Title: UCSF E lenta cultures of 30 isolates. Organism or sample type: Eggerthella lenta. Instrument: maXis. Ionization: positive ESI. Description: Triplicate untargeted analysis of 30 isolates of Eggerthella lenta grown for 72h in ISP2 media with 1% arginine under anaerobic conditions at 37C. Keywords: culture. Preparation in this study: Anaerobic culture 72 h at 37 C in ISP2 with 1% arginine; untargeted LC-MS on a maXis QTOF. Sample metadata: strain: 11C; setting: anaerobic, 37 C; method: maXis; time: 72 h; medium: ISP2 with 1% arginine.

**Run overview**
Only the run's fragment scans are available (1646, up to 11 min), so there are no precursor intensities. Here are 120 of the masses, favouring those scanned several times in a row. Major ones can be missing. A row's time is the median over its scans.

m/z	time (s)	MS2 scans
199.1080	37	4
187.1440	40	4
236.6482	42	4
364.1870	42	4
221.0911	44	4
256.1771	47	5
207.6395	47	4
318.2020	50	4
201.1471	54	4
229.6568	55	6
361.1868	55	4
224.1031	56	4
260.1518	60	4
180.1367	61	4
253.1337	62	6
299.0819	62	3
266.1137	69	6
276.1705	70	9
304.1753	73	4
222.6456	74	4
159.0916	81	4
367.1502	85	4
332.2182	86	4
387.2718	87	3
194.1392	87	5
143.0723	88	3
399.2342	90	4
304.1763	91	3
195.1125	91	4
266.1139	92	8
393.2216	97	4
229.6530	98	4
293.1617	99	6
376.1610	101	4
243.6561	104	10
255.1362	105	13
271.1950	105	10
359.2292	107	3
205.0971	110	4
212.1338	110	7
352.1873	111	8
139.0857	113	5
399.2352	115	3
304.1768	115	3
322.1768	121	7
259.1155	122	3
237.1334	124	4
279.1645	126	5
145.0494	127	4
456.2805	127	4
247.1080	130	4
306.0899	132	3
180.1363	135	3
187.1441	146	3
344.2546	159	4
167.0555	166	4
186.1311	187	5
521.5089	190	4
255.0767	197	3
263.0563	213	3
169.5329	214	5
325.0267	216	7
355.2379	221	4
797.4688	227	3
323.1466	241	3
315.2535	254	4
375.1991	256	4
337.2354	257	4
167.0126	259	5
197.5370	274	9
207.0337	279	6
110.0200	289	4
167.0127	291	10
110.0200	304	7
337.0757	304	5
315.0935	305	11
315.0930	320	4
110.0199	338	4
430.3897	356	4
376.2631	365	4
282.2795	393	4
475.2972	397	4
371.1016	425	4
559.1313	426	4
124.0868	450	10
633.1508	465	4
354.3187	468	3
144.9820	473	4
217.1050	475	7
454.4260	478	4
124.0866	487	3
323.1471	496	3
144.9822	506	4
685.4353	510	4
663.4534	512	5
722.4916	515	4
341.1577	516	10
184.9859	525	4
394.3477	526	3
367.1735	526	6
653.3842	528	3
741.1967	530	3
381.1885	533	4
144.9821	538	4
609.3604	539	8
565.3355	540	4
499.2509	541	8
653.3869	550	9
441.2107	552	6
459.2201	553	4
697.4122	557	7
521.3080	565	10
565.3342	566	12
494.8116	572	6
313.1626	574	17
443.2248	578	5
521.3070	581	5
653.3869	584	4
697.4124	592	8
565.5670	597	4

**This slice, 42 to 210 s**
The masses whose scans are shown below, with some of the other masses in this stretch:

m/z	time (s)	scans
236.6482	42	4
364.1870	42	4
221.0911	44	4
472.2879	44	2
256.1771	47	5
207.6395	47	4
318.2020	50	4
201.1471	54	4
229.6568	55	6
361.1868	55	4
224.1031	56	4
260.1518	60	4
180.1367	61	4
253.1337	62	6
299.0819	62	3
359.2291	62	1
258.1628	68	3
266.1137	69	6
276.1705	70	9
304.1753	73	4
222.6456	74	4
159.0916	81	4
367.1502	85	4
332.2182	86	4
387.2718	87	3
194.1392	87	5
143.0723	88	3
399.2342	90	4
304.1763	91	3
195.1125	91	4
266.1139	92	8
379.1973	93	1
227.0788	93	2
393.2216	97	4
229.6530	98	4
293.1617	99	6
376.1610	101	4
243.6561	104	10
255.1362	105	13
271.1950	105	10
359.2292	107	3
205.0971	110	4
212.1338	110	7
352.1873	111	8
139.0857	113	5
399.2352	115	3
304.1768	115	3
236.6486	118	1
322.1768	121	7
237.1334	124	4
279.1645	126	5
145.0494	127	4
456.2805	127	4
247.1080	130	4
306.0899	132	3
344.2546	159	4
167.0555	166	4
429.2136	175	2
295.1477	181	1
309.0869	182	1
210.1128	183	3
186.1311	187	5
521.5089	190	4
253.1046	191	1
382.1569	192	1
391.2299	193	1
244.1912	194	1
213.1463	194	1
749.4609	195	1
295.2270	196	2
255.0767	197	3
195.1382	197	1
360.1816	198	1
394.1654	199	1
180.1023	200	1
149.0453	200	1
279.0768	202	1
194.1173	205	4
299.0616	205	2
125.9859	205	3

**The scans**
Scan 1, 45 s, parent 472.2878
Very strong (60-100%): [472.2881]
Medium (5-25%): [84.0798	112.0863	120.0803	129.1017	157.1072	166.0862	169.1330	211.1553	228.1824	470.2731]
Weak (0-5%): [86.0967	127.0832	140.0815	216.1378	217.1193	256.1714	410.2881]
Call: Fragments with one fitting formula: 140.0815 C6H10N3O+, 120.0803 C8H10N+, 86.0967 C5H12N+.

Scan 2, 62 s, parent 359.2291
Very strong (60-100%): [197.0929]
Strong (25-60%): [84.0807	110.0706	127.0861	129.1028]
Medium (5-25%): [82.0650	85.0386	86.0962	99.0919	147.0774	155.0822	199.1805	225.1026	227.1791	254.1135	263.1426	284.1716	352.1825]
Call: Likely formula C16H30N4O5 ([M+H]+, ion C16H31N4O5+). Likely class: Polypeptides.
Assigned peaks: m/z 82.0650 C5H8N+; m/z 84.0807 C5H10N+; m/z 86.0962 C5H12N+; m/z 99.0919 C5H11N2+; m/z 110.0706 C5H8N3+; m/z 127.0861 C6H11N2O+; m/z 129.1028 C6H13N2O+; m/z 147.0774 C5H11N2O3+; m/z 155.0822 C7H11N2O2+; m/z 197.0929 C9H13N2O3+; m/z 199.1805 C11H23N2O+

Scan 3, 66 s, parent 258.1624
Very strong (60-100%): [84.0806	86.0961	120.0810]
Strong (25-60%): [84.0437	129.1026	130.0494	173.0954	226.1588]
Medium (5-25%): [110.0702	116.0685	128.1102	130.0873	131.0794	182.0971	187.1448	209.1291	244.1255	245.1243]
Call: Tentative composition C15H20N3O+. This ion alone may not settle the call.
Assigned peaks: m/z 84.0437 C4H6NO+; m/z 84.0806 C5H10N+; m/z 86.0961 C5H12N+; m/z 120.0810 C8H10N+; m/z 129.1026 C6H13N2O+; m/z 182.0971 C13H12N+

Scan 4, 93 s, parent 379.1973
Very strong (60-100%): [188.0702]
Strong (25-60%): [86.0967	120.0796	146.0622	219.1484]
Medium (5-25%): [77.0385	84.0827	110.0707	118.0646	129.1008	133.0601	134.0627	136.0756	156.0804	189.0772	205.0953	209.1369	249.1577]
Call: Fragments with one fitting formula: 156.0804 C11H10N+, 118.0646 C8H8N+, 110.0707 C5H8N3+, 86.0967 C5H12N+, 77.0385 C6H5+.

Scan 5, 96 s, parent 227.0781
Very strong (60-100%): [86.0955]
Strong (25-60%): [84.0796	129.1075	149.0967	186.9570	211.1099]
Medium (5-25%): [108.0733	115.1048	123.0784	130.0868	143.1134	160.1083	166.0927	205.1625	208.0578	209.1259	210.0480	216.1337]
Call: Tentative composition C11H12N2NaO2+. This ion alone may not settle the call. Some main peaks are unassigned, so the spectrum may be mixed.

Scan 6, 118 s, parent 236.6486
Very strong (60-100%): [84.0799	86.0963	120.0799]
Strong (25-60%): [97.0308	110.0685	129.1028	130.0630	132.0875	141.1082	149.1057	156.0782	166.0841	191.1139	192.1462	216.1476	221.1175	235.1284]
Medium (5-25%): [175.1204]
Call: No annotation.

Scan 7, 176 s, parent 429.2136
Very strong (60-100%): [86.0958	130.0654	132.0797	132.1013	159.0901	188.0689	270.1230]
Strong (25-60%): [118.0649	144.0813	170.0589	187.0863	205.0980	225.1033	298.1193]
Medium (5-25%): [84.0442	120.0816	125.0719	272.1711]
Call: Likely formula C22H28N4O5 ([M+H]+, ion C22H29N4O5+). Likely class: Carboxylic acids and derivatives.
Possible structures for C22H28N4O5 [M+H]+ (probability): CC(C)CC(NC(=O)C(Cc1c[nH]c2ccccc12)NC(=O)C1CCC(=O)N1)C(=O)O (in silico) (8%); CCC(C)C(NC(=O)C(Cc1c[nH]c2ccccc12)NC(=O)C1CCC(=O)N1)C(=O)O (in silico) (6%); none of these (86%)
Assigned peaks: m/z 84.0442 C4H6NO+; m/z 86.0958 C5H12N+; m/z 118.0649 C8H8N+; m/z 120.0816 C8H10N+; m/z 125.0719 C6H9N2O+; m/z 130.0654 C9H8N+; m/z 132.1013 C6H14NO2+; m/z 144.0813 C10H10N+; m/z 170.0589 C9H6N4+•; m/z 187.0863 C11H11N2O+; m/z 205.0980 C11H13N2O2+; m/z 225.1033 C14H13N2O+; m/z 270.1230 C15H16N3O2+; m/z 298.1193 C16H16N3O3+

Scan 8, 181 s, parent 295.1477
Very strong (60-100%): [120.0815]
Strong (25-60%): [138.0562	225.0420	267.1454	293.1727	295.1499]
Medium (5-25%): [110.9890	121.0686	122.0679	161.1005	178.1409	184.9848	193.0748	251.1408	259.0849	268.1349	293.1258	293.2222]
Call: Fragments with one fitting formula: 138.0562 C7H8NO2+, 120.0815 C8H10N+.

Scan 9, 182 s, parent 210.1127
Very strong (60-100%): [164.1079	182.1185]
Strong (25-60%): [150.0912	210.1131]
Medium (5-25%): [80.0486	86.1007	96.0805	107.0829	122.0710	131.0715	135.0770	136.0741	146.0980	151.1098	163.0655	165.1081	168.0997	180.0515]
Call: Ion formula C11H16NO3+; adduct and structure open.
Assigned peaks: m/z 80.0486 C5H6N+; m/z 96.0805 C6H10N+; m/z 131.0715 C6H11O3+; m/z 150.0912 C9H12NO+; m/z 164.1079 C10H14NO+; m/z 182.1185 C10H16NO2+; m/z 210.1131 precursor

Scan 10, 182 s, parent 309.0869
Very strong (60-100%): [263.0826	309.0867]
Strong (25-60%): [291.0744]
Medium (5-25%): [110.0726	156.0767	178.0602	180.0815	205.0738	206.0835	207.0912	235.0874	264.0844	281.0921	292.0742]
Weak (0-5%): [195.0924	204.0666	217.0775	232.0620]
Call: Likely formula C17H12N2O4 ([M+H]+, ion C17H13N2O4+).
Possible structures for C17H12N2O4 [M+H]+ (probability): Flazin, O=C(O)c1cc2c([nH]c3ccccc32)c(-c2ccc(CO)o2)n1 (52%); O=C1c2ncccc2-c2[nH]c(=O)c3cc(CO)c(CO)cc3c21 (3%); none of these (45%)
Assigned peaks: m/z 180.0815 C13H10N+; m/z 195.0924 C13H11N2+; m/z 204.0666 C11H10NO3+; m/z 206.0835 C14H10N2+•; m/z 207.0912 C14H11N2+; m/z 217.0775 C15H9N2+; m/z 232.0620 C12H10NO4+; m/z 235.0874 C15H11N2O+; m/z 263.0826 C16H11N2O2+; m/z 281.0921 C16H13N2O3+; m/z 309.0867 precursor

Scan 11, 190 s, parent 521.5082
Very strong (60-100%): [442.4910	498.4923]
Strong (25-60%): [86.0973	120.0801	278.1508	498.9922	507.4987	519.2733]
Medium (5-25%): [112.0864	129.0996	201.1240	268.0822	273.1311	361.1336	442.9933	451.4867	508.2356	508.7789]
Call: Fragments with one fitting formula: 112.0864 C5H10N3+, 86.0973 C5H12N+.

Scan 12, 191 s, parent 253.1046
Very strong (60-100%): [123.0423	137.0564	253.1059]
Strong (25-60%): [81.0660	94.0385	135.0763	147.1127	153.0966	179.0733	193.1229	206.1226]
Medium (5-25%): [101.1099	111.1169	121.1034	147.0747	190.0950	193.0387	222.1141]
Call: Tentative composition C11H18NaO5+. This spectrum alone may not be enough to confirm it.

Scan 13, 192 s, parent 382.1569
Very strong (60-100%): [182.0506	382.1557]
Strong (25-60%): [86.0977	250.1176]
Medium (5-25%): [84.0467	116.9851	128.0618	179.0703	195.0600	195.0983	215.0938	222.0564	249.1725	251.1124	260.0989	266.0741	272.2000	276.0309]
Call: Tentative composition C16H24N5O4S+. A better scan would help confirm this.
Possible structures for C16H23N5O4S [M+H]+ (probability): CSc1nc(NCC=C(C)C)c2ncn(C3OC(CO)C(O)C3O)c2n1 (24%); C=C(C)CCNc1nc(SC)nc2c1ncn2C1OC(CO)C(O)C1O (4%); CSc1nc2c(NCC=C(C)C)ncnc2n1C1OC(CO)C(O)C1O (3%); none of these (69%)
Assigned peaks: m/z 128.0618 C10H8+•; m/z 179.0703 C10H11O3+; m/z 182.0506 C6H8N5S+; m/z 195.0600 C9H11N2OS+; m/z 215.0938 C11H11N4O+; m/z 222.0564 C14H8NO2+; m/z 250.1176 C12H16N3O3+; m/z 260.0989 C14H16N2OS+•; m/z 266.0741 C15H12N3S+; m/z 382.1557 precursor

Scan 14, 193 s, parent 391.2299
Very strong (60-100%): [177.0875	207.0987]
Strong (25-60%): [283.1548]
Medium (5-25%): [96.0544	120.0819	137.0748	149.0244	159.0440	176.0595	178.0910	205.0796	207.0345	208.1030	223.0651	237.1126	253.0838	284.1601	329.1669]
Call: Likely Hexa(methoxymethyl)melamine, COCN(COC)c1nc(N(COC)COC)nc(N(COC)COC)n1 (C15H30N6O6, [M+H]+). Likely class: Organonitrogen compounds.
Possible structures for C15H30N6O6 [M+H]+ (probability): Hexa(methoxymethyl)melamine, COCN(COC)c1nc(N(COC)COC)nc(N(COC)COC)n1 (83%); COCN(Cc1nc(N(COC)COC)nc(N(COC)COC)n1)OC (4%); COCNC(OC)c1nc(N(COC)COC)nc(N(COC)COC)n1 (3%); none of these (10%)
Assigned peaks: m/z 120.0819 C8H10N+; m/z 149.0244 C8H5O3+; m/z 159.0440 C10H7O2+; m/z 283.1548 C13H21N3O4+•

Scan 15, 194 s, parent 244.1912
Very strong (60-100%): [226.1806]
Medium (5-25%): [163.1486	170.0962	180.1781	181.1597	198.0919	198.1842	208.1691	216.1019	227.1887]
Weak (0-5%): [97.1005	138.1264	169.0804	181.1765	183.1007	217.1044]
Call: Likely N-Undecanoylglycine, CCCCCCCCCCC(=O)NCC(=O)O or a close isomer (C13H25NO3, [M+H]+).
Assigned peaks: m/z 97.1005 C7H13+; m/z 163.1486 C12H19+; m/z 181.1597 C12H21O+; m/z 208.1691 C13H22NO+; m/z 226.1806 C13H24NO2+

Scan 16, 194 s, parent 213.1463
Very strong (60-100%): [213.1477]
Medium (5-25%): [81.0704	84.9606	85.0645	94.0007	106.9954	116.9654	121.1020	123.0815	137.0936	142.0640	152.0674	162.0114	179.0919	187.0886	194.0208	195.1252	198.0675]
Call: Unassigned.

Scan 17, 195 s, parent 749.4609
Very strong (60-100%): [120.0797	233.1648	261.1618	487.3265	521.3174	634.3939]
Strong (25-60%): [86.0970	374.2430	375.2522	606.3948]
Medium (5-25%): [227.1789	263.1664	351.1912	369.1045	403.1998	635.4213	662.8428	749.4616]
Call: Fragments with one fitting formula: 86.0970 C5H12N+.

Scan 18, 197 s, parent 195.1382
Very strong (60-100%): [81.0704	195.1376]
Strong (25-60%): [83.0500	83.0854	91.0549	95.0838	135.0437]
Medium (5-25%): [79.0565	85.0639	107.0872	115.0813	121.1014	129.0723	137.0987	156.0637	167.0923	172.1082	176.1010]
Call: Ion formula C12H19O2+; adduct and structure open. Some main peaks are unassigned, so the spectrum may be mixed.

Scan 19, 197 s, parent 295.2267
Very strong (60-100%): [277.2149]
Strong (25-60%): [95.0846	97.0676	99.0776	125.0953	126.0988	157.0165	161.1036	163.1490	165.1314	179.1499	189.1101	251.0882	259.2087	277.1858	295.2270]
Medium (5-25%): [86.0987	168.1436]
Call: Tentative composition C18H31O3+. Some main peaks are unassigned, so the spectrum may be mixed.

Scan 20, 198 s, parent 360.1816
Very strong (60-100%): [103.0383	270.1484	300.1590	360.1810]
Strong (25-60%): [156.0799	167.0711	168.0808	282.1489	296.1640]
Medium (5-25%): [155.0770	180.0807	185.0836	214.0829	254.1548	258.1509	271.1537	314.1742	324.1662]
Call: Likely formula C20H25NO5 ([M+H]+, ion C20H26NO5+).
Assigned peaks: m/z 103.0383 C4H7O3+; m/z 167.0711 C9H11O3+; m/z 168.0808 C12H10N+; m/z 180.0807 C13H10N+; m/z 185.0836 C12H11NO+•; m/z 214.0829 C10H14O5+•; m/z 254.1548 C17H20NO+; m/z 258.1509 C16H20NO2+; m/z 270.1484 C17H20NO2+; m/z 282.1489 C18H20NO2+; m/z 296.1640 C19H22NO2+; m/z 300.1590 C18H22NO3+; m/z 314.1742 C19H24NO3+; m/z 360.1810 precursor

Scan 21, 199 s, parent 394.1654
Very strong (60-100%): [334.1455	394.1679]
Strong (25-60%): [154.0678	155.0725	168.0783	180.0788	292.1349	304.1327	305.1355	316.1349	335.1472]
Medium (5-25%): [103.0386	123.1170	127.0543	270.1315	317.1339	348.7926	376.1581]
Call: Tentative composition C23H24NO5+.
Assigned peaks: m/z 103.0386 C4H7O3+; m/z 123.1170 C9H15+; m/z 127.0543 C10H7+; m/z 155.0725 C11H9N+•; m/z 168.0783 C9H12O3+•; m/z 180.0788 C10H12O3+•; m/z 292.1349 C19H18NO2+; m/z 304.1327 C20H18NO2+; m/z 316.1349 C21H18NO2+; m/z 334.1455 C21H20NO3+; m/z 394.1679 precursor

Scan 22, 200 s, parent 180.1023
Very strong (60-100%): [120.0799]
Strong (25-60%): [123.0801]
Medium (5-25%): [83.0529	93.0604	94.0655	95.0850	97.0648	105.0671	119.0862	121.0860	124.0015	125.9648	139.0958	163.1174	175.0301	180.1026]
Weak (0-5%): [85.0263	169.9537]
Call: Ion formula C10H14NO2+; adduct and structure open.

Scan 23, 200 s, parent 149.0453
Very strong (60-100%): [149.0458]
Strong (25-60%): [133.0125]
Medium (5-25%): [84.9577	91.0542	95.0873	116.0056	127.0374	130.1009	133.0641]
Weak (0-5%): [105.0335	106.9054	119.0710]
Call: Tentative composition C5H9O5+. A better scan would help confirm this.

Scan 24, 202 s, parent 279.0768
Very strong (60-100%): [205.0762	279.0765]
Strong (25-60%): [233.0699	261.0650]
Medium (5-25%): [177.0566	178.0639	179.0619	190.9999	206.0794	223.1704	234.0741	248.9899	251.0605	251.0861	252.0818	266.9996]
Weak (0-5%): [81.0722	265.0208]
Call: Likely formula C16H10N2O3 ([M+H]+, ion C16H11N2O3+).
Assigned peaks: m/z 177.0566 C13H7N+•; m/z 179.0619 C12H7N2+; m/z 205.0762 C14H9N2+; m/z 233.0699 C15H9N2O+; m/z 261.0650 C16H9N2O2+; m/z 279.0765 precursor

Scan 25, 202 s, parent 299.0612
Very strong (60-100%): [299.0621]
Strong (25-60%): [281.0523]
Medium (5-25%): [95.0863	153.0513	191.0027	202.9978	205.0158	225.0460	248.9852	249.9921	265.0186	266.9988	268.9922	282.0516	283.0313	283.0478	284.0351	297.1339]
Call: Reads as siloxane background ion.

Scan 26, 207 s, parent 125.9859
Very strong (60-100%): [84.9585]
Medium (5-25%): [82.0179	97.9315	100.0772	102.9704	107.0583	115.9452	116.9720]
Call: Probably not a sample metabolite as such: calcium adduct ion, CaC3H4NO2+.

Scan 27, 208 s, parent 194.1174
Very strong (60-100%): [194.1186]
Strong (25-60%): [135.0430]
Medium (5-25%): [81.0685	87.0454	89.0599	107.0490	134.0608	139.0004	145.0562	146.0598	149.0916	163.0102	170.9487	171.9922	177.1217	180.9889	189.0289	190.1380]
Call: Likely formula C11H15NO2 ([M+H]+, ion C11H16NO2+).

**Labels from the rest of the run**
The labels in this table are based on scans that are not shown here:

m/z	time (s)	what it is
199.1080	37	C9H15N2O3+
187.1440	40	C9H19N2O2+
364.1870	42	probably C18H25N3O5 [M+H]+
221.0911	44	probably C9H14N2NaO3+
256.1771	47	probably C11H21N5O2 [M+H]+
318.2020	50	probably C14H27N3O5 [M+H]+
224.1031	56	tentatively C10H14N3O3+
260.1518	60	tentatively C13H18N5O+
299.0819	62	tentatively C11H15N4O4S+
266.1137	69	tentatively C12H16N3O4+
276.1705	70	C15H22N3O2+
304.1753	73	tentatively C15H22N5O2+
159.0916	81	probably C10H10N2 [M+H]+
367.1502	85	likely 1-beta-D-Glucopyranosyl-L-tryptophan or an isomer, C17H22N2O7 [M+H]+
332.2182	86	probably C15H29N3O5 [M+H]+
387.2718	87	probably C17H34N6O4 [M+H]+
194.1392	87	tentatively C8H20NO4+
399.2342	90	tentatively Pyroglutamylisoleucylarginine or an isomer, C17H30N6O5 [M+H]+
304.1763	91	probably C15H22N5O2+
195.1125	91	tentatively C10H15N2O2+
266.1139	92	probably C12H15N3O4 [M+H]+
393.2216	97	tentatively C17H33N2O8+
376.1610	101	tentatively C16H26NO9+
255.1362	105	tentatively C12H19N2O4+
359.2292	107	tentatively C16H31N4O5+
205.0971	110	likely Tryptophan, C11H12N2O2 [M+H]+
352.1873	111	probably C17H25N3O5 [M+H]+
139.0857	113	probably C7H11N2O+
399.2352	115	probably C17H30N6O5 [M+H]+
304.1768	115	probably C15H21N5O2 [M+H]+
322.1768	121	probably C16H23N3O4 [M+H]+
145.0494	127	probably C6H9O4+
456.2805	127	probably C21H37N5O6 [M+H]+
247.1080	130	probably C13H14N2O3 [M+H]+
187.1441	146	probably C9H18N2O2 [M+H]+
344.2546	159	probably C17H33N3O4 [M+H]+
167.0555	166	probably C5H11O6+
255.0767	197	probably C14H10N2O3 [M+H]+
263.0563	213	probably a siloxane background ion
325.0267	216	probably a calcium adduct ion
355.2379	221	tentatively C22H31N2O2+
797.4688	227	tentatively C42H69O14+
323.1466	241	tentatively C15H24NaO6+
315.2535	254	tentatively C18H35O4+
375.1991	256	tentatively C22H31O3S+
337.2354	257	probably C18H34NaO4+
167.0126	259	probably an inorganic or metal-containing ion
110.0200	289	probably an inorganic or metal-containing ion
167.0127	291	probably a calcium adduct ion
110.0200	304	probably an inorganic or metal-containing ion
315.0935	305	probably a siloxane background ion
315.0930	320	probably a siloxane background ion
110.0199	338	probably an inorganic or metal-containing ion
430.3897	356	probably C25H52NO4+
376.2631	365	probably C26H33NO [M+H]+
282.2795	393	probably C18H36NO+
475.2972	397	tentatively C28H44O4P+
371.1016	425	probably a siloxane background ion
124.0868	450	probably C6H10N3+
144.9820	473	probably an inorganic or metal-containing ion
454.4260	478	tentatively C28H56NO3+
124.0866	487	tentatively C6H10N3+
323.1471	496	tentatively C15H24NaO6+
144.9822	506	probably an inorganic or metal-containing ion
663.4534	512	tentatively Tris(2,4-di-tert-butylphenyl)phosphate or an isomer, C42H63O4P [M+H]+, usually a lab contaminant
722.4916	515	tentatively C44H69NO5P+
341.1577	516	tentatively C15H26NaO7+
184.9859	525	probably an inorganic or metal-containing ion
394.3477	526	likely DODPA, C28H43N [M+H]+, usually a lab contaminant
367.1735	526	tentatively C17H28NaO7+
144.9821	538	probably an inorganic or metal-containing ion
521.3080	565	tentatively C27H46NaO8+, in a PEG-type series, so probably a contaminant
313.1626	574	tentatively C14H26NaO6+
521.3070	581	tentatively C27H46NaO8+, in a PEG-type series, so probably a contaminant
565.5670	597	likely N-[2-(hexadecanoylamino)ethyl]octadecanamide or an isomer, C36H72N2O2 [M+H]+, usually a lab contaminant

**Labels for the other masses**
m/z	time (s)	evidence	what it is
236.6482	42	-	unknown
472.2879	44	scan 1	unknown
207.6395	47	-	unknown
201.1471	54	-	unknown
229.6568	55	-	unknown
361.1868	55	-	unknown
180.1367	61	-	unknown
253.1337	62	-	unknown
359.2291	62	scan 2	probably C16H30N4O5 [M+H]+
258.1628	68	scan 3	tentatively C15H20N3O+
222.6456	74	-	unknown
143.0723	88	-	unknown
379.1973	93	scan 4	unknown
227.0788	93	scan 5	tentatively C11H12N2NaO2+ (the spectrum may be mixed)
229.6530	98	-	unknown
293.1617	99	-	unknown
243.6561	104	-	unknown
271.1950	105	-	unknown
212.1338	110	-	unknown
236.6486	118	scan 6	unknown
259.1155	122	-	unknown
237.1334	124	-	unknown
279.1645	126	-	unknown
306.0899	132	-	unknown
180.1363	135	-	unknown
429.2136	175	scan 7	probably C22H28N4O5 [M+H]+
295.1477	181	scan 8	unknown
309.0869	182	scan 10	probably C17H12N2O4 [M+H]+
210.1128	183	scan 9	C11H16NO3+
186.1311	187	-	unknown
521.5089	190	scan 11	unknown
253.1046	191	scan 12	tentatively C11H18NaO5+
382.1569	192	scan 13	tentatively C16H24N5O4S+
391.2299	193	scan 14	likely Hexa(methoxymethyl)melamine, C15H30N6O6 [M+H]+, usually a lab contaminant
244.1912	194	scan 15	likely N-Undecanoylglycine or an isomer, C13H25NO3 [M+H]+
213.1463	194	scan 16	unknown
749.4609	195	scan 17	unknown
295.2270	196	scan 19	tentatively C18H31O3+ (the spectrum may be mixed)
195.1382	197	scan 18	probably C12H19O2+ (the spectrum may be mixed)
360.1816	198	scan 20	probably C20H25NO5 [M+H]+
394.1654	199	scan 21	tentatively C23H24NO5+
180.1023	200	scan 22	probably C10H14NO2+
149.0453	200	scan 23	tentatively C5H9O5+
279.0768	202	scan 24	probably C16H10N2O3 [M+H]+
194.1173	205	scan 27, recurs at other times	probably C11H15NO2 [M+H]+ (perhaps background, or a peak's tail)
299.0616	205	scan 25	probably a siloxane background ion
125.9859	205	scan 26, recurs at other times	probably a calcium adduct ion (perhaps background, or a peak's tail)
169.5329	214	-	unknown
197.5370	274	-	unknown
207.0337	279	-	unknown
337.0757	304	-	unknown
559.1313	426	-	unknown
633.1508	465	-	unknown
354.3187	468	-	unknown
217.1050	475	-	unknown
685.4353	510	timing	probably [M+Na]+ of the molecule that gives 663.4534 (tentatively Tris(2,4-di-tert-butylphenyl)phosphate or an isomer), usually a lab contaminant
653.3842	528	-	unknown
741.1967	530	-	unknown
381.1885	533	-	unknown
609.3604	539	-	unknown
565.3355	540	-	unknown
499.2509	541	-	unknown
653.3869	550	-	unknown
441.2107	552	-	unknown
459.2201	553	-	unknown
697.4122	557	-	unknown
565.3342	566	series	likely an ethoxylated polymer, one of a series with steps of C2H4O
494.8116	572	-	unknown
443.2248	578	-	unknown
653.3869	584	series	likely an ethoxylated polymer, one of a series with steps of C2H4O
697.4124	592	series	likely an ethoxylated polymer, one of a series with steps of C2H4O

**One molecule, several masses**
- At 512 s, 2 masses probably come from one molecule, tentatively Tris(2,4-di-tert-butylphenyl)phosphate or an isomer (C42H63O4P), usually a lab contaminant: 663.4534 [M+H]+ and 685.4353 [M+Na]+.